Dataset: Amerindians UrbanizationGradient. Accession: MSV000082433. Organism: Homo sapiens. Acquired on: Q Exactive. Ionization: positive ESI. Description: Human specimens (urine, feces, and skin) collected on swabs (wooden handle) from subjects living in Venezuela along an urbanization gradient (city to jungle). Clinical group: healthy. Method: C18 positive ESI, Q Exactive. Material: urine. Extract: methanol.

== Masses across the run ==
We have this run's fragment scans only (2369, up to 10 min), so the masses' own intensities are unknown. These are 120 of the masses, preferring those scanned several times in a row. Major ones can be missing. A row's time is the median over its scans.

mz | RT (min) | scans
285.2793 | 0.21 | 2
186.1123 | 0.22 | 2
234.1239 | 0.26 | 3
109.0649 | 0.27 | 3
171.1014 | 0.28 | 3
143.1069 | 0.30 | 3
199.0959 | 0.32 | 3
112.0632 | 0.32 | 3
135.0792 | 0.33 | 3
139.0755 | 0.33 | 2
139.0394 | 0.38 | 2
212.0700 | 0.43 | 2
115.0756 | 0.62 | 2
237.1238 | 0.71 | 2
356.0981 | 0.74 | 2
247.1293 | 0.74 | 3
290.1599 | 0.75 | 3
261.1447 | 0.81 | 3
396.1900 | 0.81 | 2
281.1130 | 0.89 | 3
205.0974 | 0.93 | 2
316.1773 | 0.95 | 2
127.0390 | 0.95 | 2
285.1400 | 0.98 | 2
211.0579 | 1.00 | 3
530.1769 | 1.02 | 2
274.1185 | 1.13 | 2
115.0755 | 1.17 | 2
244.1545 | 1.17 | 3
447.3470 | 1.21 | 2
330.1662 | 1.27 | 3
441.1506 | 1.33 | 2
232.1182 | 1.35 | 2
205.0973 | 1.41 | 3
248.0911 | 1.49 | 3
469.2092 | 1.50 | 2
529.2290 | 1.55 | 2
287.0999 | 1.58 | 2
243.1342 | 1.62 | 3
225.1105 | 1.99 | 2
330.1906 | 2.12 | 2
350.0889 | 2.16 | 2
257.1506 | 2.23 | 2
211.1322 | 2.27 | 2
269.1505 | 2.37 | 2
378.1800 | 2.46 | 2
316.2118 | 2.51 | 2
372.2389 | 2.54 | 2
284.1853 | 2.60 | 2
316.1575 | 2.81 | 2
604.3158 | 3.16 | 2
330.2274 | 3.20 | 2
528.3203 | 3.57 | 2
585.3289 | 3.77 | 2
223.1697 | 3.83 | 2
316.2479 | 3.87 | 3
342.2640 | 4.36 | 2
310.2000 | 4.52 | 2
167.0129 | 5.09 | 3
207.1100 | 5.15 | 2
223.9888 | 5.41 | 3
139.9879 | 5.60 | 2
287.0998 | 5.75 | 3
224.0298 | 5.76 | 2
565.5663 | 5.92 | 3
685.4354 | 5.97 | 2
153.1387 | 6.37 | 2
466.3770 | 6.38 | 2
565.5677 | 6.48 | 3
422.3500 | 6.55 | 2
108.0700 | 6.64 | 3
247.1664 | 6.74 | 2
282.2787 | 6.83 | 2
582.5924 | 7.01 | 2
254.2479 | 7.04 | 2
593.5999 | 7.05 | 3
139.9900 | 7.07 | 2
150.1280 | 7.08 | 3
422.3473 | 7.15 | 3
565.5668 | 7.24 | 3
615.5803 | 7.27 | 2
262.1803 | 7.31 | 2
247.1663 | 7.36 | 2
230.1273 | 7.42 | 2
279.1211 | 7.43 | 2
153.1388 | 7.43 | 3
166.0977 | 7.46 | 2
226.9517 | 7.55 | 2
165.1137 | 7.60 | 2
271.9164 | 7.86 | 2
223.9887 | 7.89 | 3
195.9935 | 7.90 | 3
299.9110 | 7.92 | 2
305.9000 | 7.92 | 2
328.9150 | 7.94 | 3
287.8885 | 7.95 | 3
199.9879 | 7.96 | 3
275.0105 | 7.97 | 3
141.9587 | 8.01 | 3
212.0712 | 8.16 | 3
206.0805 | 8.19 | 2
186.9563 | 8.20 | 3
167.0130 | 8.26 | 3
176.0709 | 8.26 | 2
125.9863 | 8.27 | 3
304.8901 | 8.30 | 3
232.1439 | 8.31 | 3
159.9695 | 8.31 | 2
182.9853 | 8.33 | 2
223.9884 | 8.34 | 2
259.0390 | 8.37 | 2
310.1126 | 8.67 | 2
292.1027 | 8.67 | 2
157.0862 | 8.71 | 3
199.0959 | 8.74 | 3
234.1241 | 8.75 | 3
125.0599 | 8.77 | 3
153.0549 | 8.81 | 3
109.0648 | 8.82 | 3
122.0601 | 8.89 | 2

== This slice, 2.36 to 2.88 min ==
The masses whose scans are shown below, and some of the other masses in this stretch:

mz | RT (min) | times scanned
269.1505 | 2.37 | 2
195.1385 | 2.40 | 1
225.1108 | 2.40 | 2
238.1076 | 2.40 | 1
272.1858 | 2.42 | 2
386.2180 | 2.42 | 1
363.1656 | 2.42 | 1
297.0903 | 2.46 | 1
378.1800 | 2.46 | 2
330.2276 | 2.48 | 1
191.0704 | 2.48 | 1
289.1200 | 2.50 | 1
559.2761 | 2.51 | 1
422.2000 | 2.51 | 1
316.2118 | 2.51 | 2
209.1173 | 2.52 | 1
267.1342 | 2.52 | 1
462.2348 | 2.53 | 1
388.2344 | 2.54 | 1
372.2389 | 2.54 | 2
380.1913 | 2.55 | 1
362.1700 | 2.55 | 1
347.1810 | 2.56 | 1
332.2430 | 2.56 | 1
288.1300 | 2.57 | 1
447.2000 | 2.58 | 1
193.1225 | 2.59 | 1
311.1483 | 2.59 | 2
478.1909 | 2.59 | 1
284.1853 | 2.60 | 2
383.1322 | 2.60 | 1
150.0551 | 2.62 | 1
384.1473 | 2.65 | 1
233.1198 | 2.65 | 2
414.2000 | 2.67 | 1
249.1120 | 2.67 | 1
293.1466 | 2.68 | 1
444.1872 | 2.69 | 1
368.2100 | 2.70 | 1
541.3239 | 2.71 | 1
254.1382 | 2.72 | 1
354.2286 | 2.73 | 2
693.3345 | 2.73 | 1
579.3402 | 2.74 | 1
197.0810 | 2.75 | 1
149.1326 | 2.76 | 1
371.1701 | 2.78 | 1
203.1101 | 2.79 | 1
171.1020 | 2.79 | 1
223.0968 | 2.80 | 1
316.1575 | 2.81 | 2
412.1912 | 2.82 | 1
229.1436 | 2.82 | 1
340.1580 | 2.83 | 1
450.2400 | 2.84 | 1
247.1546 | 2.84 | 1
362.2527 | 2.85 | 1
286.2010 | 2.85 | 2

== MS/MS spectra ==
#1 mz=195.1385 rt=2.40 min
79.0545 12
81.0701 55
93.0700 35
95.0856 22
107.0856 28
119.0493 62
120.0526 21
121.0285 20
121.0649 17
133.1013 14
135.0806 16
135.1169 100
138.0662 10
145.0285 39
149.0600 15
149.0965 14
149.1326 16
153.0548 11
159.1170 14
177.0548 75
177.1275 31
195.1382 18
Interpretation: The ion is C12H19O2+. Estimated probability 1.00.
Peak formulas, by exact mass:
79.0545 C6H7+
81.0701 C6H9+
93.0700 C7H9+
95.0856 C7H11+
107.0856 C8H11+
121.0649 C8H9O+
133.1013 C10H13+
135.0806 C9H11O+
135.1169 C10H15+
149.0965 C10H13O+
149.1326 C11H17+
159.1170 C12H15+
177.1275 C12H17O+
195.1382 C12H19O2+ precursor

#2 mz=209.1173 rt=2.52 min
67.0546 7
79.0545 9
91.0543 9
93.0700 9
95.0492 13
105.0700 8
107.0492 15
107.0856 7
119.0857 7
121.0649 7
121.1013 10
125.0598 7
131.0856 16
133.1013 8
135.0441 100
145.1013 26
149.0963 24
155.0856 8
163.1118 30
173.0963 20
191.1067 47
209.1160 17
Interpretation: The ion is C12H17O3+. May be an in-source fragment. Estimated probability 0.91.
Peak formulas, by exact mass:
67.0546 C5H7+
79.0545 C6H7+
91.0543 C7H7+
93.0700 C7H9+
95.0492 C6H7O+
105.0700 C8H9+
107.0492 C7H7O+
107.0856 C8H11+
119.0857 C9H11+
121.0649 C8H9O+
121.1013 C9H13+
125.0598 C7H9O2+
131.0856 C10H11+
133.1013 C10H13+
135.0441 C8H7O2+
145.1013 C11H13+
149.0963 C10H13O+
155.0856 C12H11+
163.1118 C11H15O+
173.0963 C12H13O+
191.1067 C12H15O2+
209.1160 C12H17O3+ precursor

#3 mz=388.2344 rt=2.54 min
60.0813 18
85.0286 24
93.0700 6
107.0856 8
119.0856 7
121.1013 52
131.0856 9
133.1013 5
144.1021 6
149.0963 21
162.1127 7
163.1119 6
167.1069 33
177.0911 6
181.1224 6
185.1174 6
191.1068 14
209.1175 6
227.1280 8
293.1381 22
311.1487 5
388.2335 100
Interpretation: A weak lead: CAR 12:2;O3, C19H33NO7, [M+H]+. Estimated probability 0.58.
Peak formulas, by exact mass:
60.0813 C3H10N+
85.0286 C4H5O2+
93.0700 C7H9+
107.0856 C8H11+
119.0856 C9H11+
121.1013 C9H13+
131.0856 C10H11+
133.1013 C10H13+
144.1021 C7H14NO2+
149.0963 C10H13O+
162.1127 C7H16NO3+
163.1119 C11H15O+
167.1069 C10H15O2+
177.0911 C11H13O2+
181.1224 C11H17O2+
185.1174 C10H17O3+
191.1068 C12H15O2+
209.1175 C12H17O3+
227.1280 C12H19O4+
293.1381 C16H21O5+
311.1487 C16H23O6+
388.2335 C19H34NO7+ precursor

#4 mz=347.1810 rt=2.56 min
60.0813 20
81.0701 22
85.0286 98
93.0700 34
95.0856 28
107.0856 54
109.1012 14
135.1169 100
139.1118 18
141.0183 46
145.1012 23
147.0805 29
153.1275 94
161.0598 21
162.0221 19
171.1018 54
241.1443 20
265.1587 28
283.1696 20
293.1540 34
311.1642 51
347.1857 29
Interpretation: Small ions: 145.1012 C11H13+, 135.1169 C10H15+, 109.1012 C8H13+, 107.0856 C8H11+, 95.0856 C7H11+, 93.0700 C7H9+, 85.0286 C4H5O2+, 81.0701 C6H9+, 60.0813 C3H10N+. Possible markers: 85.0286 (the acylcarnitine marker). Candidate ion formulas, none certain: C15H27N2O7+, score 0.22. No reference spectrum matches.

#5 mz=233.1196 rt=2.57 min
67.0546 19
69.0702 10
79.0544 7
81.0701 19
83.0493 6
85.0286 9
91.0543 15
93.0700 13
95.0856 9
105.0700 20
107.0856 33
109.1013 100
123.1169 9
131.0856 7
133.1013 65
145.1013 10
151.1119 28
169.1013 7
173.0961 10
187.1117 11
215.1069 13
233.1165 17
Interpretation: Tentative composition C11H21O3S+. This spectrum alone may not be enough to confirm it. Estimated probability 0.59.
Peak formulas, by exact mass:
67.0546 C5H7+
69.0702 C5H9+
79.0544 C6H7+
81.0701 C6H9+
83.0493 C5H7O+
85.0286 C4H5O2+
91.0543 C7H7+
93.0700 C7H9+
95.0856 C7H11+
105.0700 C8H9+
107.0856 C8H11+
109.1013 C8H13+
123.1169 C9H15+
131.0856 C10H11+
133.1013 C10H13+
145.1013 C11H13+
151.1119 C10H15O+

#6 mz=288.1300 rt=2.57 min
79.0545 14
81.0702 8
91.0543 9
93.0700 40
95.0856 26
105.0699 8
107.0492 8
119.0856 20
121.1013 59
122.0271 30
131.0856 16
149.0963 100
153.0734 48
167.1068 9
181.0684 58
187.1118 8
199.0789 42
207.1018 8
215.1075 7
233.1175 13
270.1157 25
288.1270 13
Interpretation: Small ions: 131.0856 C10H11+, 121.1013 C9H13+, 119.0856 C9H11+, 105.0699 C8H9+, 95.0856 C7H11+, 93.0700 C7H9+, 91.0543 C7H7+, 81.0702 C6H9+, 79.0545 C6H7+. No confident formula. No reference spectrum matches.

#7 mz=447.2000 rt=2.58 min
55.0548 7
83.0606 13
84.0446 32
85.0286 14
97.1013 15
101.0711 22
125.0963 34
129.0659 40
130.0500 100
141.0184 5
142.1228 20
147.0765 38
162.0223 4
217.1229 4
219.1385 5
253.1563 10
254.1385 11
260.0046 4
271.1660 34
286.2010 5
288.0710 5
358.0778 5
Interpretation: Likely formula C19H30N2O10 ([M+H]+, ion C19H31N2O10+). Estimated probability 0.81. Class: Carboxylic acids and derivatives.
Peak formulas, by exact mass:
55.0548 C4H7+
83.0606 C4H7N2+
84.0446 C4H6NO+
85.0286 C4H5O2+
97.1013 C7H13+
101.0711 C4H9N2O+
125.0963 C8H13O+
129.0659 C5H9N2O2+
130.0500 C5H8NO3+
141.0184 C6H5O4+
142.1228 C8H16NO+
147.0765 C5H11N2O3+
217.1229 C14H17O2+
219.1385 C14H19O2+
253.1563 C13H21N2O3+
254.1385 C13H20NO4+
260.0046 C8H6NO9+
271.1660 C13H23N2O4+
286.2010 C15H28NO4+
288.0710 C11H14NO8+

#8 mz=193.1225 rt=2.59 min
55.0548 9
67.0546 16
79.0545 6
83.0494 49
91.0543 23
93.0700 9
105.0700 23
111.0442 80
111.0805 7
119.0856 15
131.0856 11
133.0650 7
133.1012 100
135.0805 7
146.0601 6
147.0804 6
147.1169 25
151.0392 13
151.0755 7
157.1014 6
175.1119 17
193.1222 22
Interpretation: The ion is C12H17O2+. May be an in-source fragment. Estimated probability 1.00.
Peak formulas, by exact mass:
55.0548 C4H7+
67.0546 C5H7+
79.0545 C6H7+
83.0494 C5H7O+
91.0543 C7H7+
93.0700 C7H9+
105.0700 C8H9+
111.0442 C6H7O2+
111.0805 C7H11O+
119.0856 C9H11+
131.0856 C10H11+
133.0650 C9H9O+
133.1012 C10H13+
135.0805 C9H11O+
147.0804 C10H11O+
147.1169 C11H15+
151.0755 C9H11O2+
157.1014 C12H13+
175.1119 C12H15O+
193.1222 C12H17O2+ precursor

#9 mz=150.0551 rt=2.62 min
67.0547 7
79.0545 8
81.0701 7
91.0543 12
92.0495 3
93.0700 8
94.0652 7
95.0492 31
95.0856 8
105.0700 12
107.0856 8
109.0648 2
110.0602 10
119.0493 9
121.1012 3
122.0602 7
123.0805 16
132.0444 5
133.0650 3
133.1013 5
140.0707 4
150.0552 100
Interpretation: Likely formula C8H7NO2 ([M+H]+, ion C8H8NO2+). Estimated probability 0.79.
Peak formulas, by exact mass:
67.0547 C5H7+
79.0545 C6H7+
91.0543 C7H7+
92.0495 C6H6N+
94.0652 C6H8N+
95.0492 C6H7O+
122.0602 C7H8NO+
132.0444 C8H6NO+
150.0552 C8H8NO2+ precursor

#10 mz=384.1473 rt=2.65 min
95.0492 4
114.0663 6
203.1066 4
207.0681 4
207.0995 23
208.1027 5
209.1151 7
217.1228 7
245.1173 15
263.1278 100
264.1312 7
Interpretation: Tentative composition C18H26NO6S+. This scan alone may not settle the call. Estimated probability 0.70.
Peak formulas, by exact mass:
95.0492 C6H7O+
203.1066 C13H15O2+
217.1228 C14H17O2+
245.1173 C15H17O3+
263.1278 C15H19O4+

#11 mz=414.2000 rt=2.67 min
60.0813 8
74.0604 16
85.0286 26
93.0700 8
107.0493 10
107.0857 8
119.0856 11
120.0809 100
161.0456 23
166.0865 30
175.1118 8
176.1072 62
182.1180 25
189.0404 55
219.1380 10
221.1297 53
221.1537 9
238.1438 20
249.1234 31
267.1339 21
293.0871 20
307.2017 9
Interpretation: Small ions: 120.0809 C8H10N+, 119.0856 C9H11+, 107.0857 C8H11+, 107.0493 C7H7O+, 93.0700 C7H9+, 85.0286 C4H5O2+, 74.0604 C3H8NO+, 60.0813 C3H10N+. Possible markers: 120.0809 (phenylalanine immonium), 85.0286 (the acylcarnitine marker). No confident formula. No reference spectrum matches.

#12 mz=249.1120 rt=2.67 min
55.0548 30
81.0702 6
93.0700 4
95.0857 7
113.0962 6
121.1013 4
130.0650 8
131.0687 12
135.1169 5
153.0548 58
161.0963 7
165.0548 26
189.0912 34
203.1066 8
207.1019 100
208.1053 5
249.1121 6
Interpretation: The ion is C14H17O4+. Estimated probability 1.00.
Peak formulas, by exact mass:
55.0548 C4H7+
81.0702 C6H9+
93.0700 C7H9+
95.0857 C7H11+
113.0962 C7H13O+
121.1013 C9H13+
135.1169 C10H15+
153.0548 C8H9O3+
161.0963 C11H13O+
165.0548 C9H9O3+
189.0912 C12H13O2+
203.1066 C13H15O2+
207.1019 C12H15O3+
249.1121 C14H17O4+ precursor

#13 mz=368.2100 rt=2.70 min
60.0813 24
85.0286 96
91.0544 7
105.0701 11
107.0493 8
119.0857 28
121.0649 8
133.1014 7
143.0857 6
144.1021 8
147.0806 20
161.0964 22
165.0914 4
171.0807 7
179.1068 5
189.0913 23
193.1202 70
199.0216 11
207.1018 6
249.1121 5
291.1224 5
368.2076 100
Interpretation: Small ions: 144.1021 C7H14NO2+, 143.0857 C11H11+, 133.1014 C10H13+, 119.0857 C9H11+, 107.0493 C7H7O+, 105.0701 C8H9+, 91.0544 C7H7+, 85.0286 C4H5O2+, 60.0813 C3H10N+. Possible markers: 85.0286 (the acylcarnitine marker). No confident formula. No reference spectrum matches.

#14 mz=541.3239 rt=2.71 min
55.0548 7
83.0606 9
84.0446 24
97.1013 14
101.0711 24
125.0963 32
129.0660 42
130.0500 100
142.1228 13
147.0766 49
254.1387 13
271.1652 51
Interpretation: Tentative composition C26H45N4O8+. Estimated probability 0.85. Class: Carboxylic acids and derivatives.
Peak formulas, by exact mass:
55.0548 C4H7+
83.0606 C4H7N2+
84.0446 C4H6NO+
97.1013 C7H13+
101.0711 C4H9N2O+
125.0963 C8H13O+
129.0660 C5H9N2O2+
130.0500 C5H8NO3+
142.1228 C8H16NO+
147.0766 C5H11N2O3+
254.1387 C13H20NO4+
271.1652 C13H23N2O4+

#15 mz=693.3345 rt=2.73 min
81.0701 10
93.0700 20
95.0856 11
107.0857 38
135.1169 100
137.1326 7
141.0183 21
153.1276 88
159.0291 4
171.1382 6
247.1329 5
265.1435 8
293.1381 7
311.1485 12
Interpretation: Tentative composition C32H53O16+. Estimated probability 0.80.
Peak formulas, by exact mass:
81.0701 C6H9+
93.0700 C7H9+
95.0856 C7H11+
107.0857 C8H11+
135.1169 C10H15+
137.1326 C10H17+
141.0183 C6H5O4+
153.1276 C10H17O+
159.0291 C6H7O5+
171.1382 C10H19O2+
247.1329 C15H19O3+
265.1435 C15H21O4+
293.1381 C16H21O5+
311.1485 C16H23O6+

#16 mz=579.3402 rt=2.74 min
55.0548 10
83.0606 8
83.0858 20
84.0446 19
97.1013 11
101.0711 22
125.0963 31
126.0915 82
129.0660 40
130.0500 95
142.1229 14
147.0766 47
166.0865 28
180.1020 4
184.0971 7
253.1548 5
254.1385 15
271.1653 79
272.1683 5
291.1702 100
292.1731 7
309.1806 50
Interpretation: Small ions: 147.0766 C5H11N2O3+, 142.1229 C8H16NO+, 130.0500 C5H8NO3+, 129.0660 C5H9N2O2+, 126.0915 C7H12NO+, 125.0963 C8H13O+, 101.0711 C4H9N2O+, 97.1013 C7H13+, 84.0446 C4H6NO+, 83.0858 C6H11+, 83.0606 C4H7N2+, 55.0548 C4H7+. Possible markers: 84.0446 (glutamate or glutamine fragment). Candidate ion formulas, none certain: C29H47N4O8+, score 0.09. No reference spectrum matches.

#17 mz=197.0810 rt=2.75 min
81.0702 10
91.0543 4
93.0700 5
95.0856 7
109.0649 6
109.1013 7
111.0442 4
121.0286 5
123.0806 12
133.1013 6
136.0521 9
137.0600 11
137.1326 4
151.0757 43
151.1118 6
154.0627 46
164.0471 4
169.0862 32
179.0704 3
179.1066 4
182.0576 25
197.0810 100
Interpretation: Likely formula C10H12O4 ([M+H]+, ion C10H13O4+). Estimated probability 0.96.
Peak formulas, by exact mass:
81.0702 C6H9+
91.0543 C7H7+
93.0700 C7H9+
95.0856 C7H11+
109.0649 C7H9O+
109.1013 C8H13+
111.0442 C6H7O2+
121.0286 C7H5O2+
123.0806 C8H11O+
136.0521 C8H8O2+•
137.0600 C8H9O2+
151.0757 C9H11O2+
154.0627 C8H10O3+•
169.0862 C9H13O3+
179.0704 C10H11O3+
182.0576 C9H10O4+•
197.0810 C10H13O4+ precursor
Ranked candidates for C10H12O4 [M+H]+:
2,6-dimethoxy-3,5-dimethylcyclohexa-2,5-diene-1,4-dione, COC1=C(C)C(=O)C(C)=C(OC)C1=O: 0.07
Aurantiogliocladin, COC1=C(OC)C(=O)C(C)=C(C)C1=O: 0.05
4,5-dimethoxy-3,6-dimethylcyclohexa-3,5-diene-1,2-dione, COC1=C(C)C(=O)C(=O)C(C)=C1OC: 0.04
none of these: 0.84

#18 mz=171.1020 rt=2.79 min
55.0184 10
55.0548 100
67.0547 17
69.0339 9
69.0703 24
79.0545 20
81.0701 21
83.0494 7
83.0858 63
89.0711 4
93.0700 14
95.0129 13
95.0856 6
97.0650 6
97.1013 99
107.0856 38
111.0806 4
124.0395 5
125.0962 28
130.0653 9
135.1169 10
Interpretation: The ion is C9H15O3+. Estimated probability 1.00. Class: Lactones.
Peak formulas, by exact mass:
55.0184 C3H3O+
55.0548 C4H7+
67.0547 C5H7+
69.0339 C4H5O+
69.0703 C5H9+
79.0545 C6H7+
81.0701 C6H9+
83.0494 C5H7O+
83.0858 C6H11+
93.0700 C7H9+
95.0856 C7H11+
97.0650 C6H9O+
97.1013 C7H13+
107.0856 C8H11+
111.0806 C7H11O+
125.0962 C8H13O+

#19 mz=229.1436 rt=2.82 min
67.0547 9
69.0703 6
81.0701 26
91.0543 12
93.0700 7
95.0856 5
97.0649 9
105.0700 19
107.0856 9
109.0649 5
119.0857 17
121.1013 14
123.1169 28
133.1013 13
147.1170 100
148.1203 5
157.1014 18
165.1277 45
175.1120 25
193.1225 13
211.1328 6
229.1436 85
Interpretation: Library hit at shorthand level: FA 12:2;O2 | C12H20O4 | [M+H]+. (fatty acid).
Peak formulas, by exact mass:
67.0547 C5H7+
69.0703 C5H9+
81.0701 C6H9+
91.0543 C7H7+
93.0700 C7H9+
95.0856 C7H11+
97.0649 C6H9O+
105.0700 C8H9+
107.0856 C8H11+
109.0649 C7H9O+
119.0857 C9H11+
121.1013 C9H13+
123.1169 C9H15+
133.1013 C10H13+
147.1170 C11H15+
157.1014 C12H13+
165.1277 C11H17O+
175.1120 C12H15O+
193.1225 C12H17O2+
229.1436 C12H21O4+ precursor

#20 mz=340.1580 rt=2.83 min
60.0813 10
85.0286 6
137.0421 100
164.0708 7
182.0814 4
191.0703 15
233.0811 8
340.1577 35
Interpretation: Likely formula C17H26NO4S ([M]+, ion C17H26NO4S+). Estimated probability 0.75.
Peak formulas, by exact mass:
60.0813 C3H10N+
85.0286 C4H5O2+
137.0421 C8H9S+
164.0708 C9H10NO2+
182.0814 C9H12NO3+
191.0703 C11H11O3+
233.0811 C13H13O4+
340.1577 C17H26NO4S+ precursor
Ranked candidates for C17H26NO4S [M]+:
CSC(CC(=O)OC(CC(=O)O)C[N+](C)(C)C)c1ccccc1 (in silico): 0.16
none of these: 0.84

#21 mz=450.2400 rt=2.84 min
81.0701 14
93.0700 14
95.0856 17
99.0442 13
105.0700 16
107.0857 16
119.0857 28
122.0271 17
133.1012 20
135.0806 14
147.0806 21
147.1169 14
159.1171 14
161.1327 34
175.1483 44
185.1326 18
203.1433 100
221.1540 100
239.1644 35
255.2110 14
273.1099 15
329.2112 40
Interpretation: Small ions: 161.1327 C12H17+, 159.1171 C12H15+, 147.1169 C11H15+, 133.1012 C10H13+, 119.0857 C9H11+, 107.0857 C8H11+, 105.0700 C8H9+, 99.0442 C5H7O2+, 95.0856 C7H11+, 93.0700 C7H9+, 81.0701 C6H9+. Candidate ion formulas, none certain: C26H32N3O4+, score 0.22. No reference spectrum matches.

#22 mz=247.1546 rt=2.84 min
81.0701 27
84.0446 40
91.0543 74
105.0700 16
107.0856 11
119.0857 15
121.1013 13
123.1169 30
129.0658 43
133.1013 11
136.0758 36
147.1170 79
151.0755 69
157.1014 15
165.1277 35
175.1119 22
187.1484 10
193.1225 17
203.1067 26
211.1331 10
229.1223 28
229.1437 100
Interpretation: Tentative composition C12H23O5+. Estimated probability 0.69.
Peak formulas, by exact mass:
81.0701 C6H9+
91.0543 C7H7+
105.0700 C8H9+
107.0856 C8H11+
119.0857 C9H11+
121.1013 C9H13+
123.1169 C9H15+
133.1013 C10H13+
147.1170 C11H15+
151.0755 C9H11O2+
157.1014 C12H13+
165.1277 C11H17O+
175.1119 C12H15O+
193.1225 C12H17O2+
211.1331 C12H19O3+
229.1437 C12H21O4+
Ranked candidates for C12H22O5 [M+H]+:
3-hydroxydodecanedioic acid, O=C(O)CCCCCCCCC(O)CC(=O)O: 0.48
5-hydroxydodecanedioic acid, O=C(O)CCCCCCC(O)CCCC(=O)O: 0.03
none of these: 0.49

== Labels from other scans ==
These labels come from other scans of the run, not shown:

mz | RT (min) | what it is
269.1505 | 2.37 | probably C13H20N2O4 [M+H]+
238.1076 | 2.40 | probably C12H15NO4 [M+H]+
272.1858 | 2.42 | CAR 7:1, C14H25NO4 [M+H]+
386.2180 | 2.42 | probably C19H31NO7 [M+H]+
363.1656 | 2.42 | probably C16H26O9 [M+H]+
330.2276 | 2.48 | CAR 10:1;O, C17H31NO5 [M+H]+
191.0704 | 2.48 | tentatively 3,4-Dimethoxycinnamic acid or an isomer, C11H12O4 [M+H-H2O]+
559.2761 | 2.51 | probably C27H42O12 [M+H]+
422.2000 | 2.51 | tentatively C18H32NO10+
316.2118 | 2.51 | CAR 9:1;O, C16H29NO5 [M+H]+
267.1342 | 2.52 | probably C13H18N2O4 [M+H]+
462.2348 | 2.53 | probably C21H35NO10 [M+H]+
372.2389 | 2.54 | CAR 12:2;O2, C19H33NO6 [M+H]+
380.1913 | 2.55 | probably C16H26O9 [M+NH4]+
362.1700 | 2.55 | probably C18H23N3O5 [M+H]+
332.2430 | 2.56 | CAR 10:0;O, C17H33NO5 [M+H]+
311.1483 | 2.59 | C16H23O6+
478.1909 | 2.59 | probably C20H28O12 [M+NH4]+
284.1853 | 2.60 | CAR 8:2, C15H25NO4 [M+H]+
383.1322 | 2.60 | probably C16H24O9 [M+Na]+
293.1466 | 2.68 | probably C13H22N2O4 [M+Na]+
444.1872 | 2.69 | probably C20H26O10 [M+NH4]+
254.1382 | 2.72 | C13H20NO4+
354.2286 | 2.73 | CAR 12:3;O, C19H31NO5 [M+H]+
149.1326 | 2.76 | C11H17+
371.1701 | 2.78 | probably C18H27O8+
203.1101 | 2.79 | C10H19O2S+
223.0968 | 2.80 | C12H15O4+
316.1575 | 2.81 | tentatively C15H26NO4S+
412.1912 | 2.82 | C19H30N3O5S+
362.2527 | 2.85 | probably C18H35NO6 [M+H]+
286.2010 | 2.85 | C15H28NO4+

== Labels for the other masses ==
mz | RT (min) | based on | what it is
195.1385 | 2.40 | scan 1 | C12H19O2+
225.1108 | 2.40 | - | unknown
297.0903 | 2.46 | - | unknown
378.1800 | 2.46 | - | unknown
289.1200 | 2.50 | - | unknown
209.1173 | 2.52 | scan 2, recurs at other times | C12H17O3+ (perhaps background, or a peak's tail)
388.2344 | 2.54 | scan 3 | tentatively CAR 12:2;O3, C19H33NO7 [M+H]+
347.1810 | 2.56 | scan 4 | unknown
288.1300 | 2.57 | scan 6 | unknown
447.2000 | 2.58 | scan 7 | probably C19H30N2O10 [M+H]+
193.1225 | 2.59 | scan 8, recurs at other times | C12H17O2+ (perhaps background, or a peak's tail)
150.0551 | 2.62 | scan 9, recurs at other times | probably C8H7NO2 [M+H]+ (perhaps background, or a peak's tail)
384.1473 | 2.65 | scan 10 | tentatively C18H26NO6S+
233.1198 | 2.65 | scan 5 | tentatively C11H21O3S+
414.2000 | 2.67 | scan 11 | unknown
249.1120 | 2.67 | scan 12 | C14H17O4+
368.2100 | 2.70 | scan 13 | unknown
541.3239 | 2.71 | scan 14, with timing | probably [2M+H]+ of the molecule that gives 293.1466 (C13H22N2O4)
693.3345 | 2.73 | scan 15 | tentatively C32H53O16+
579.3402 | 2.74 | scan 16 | unknown
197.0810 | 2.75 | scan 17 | probably C10H12O4 [M+H]+
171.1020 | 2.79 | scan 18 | C9H15O3+
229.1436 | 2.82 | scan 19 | putatively FA 12:2;O2, C12H20O4 [M+H]+
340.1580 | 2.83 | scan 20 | probably C17H26NO4S [M]+
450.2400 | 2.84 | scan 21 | unknown
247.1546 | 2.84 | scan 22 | tentatively C12H23O5+

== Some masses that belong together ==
- At 2.68 min, 2 masses probably come from one molecule, C13H22N2O4: 293.1466 [M+Na]+ and 541.3239 [2M+H]+.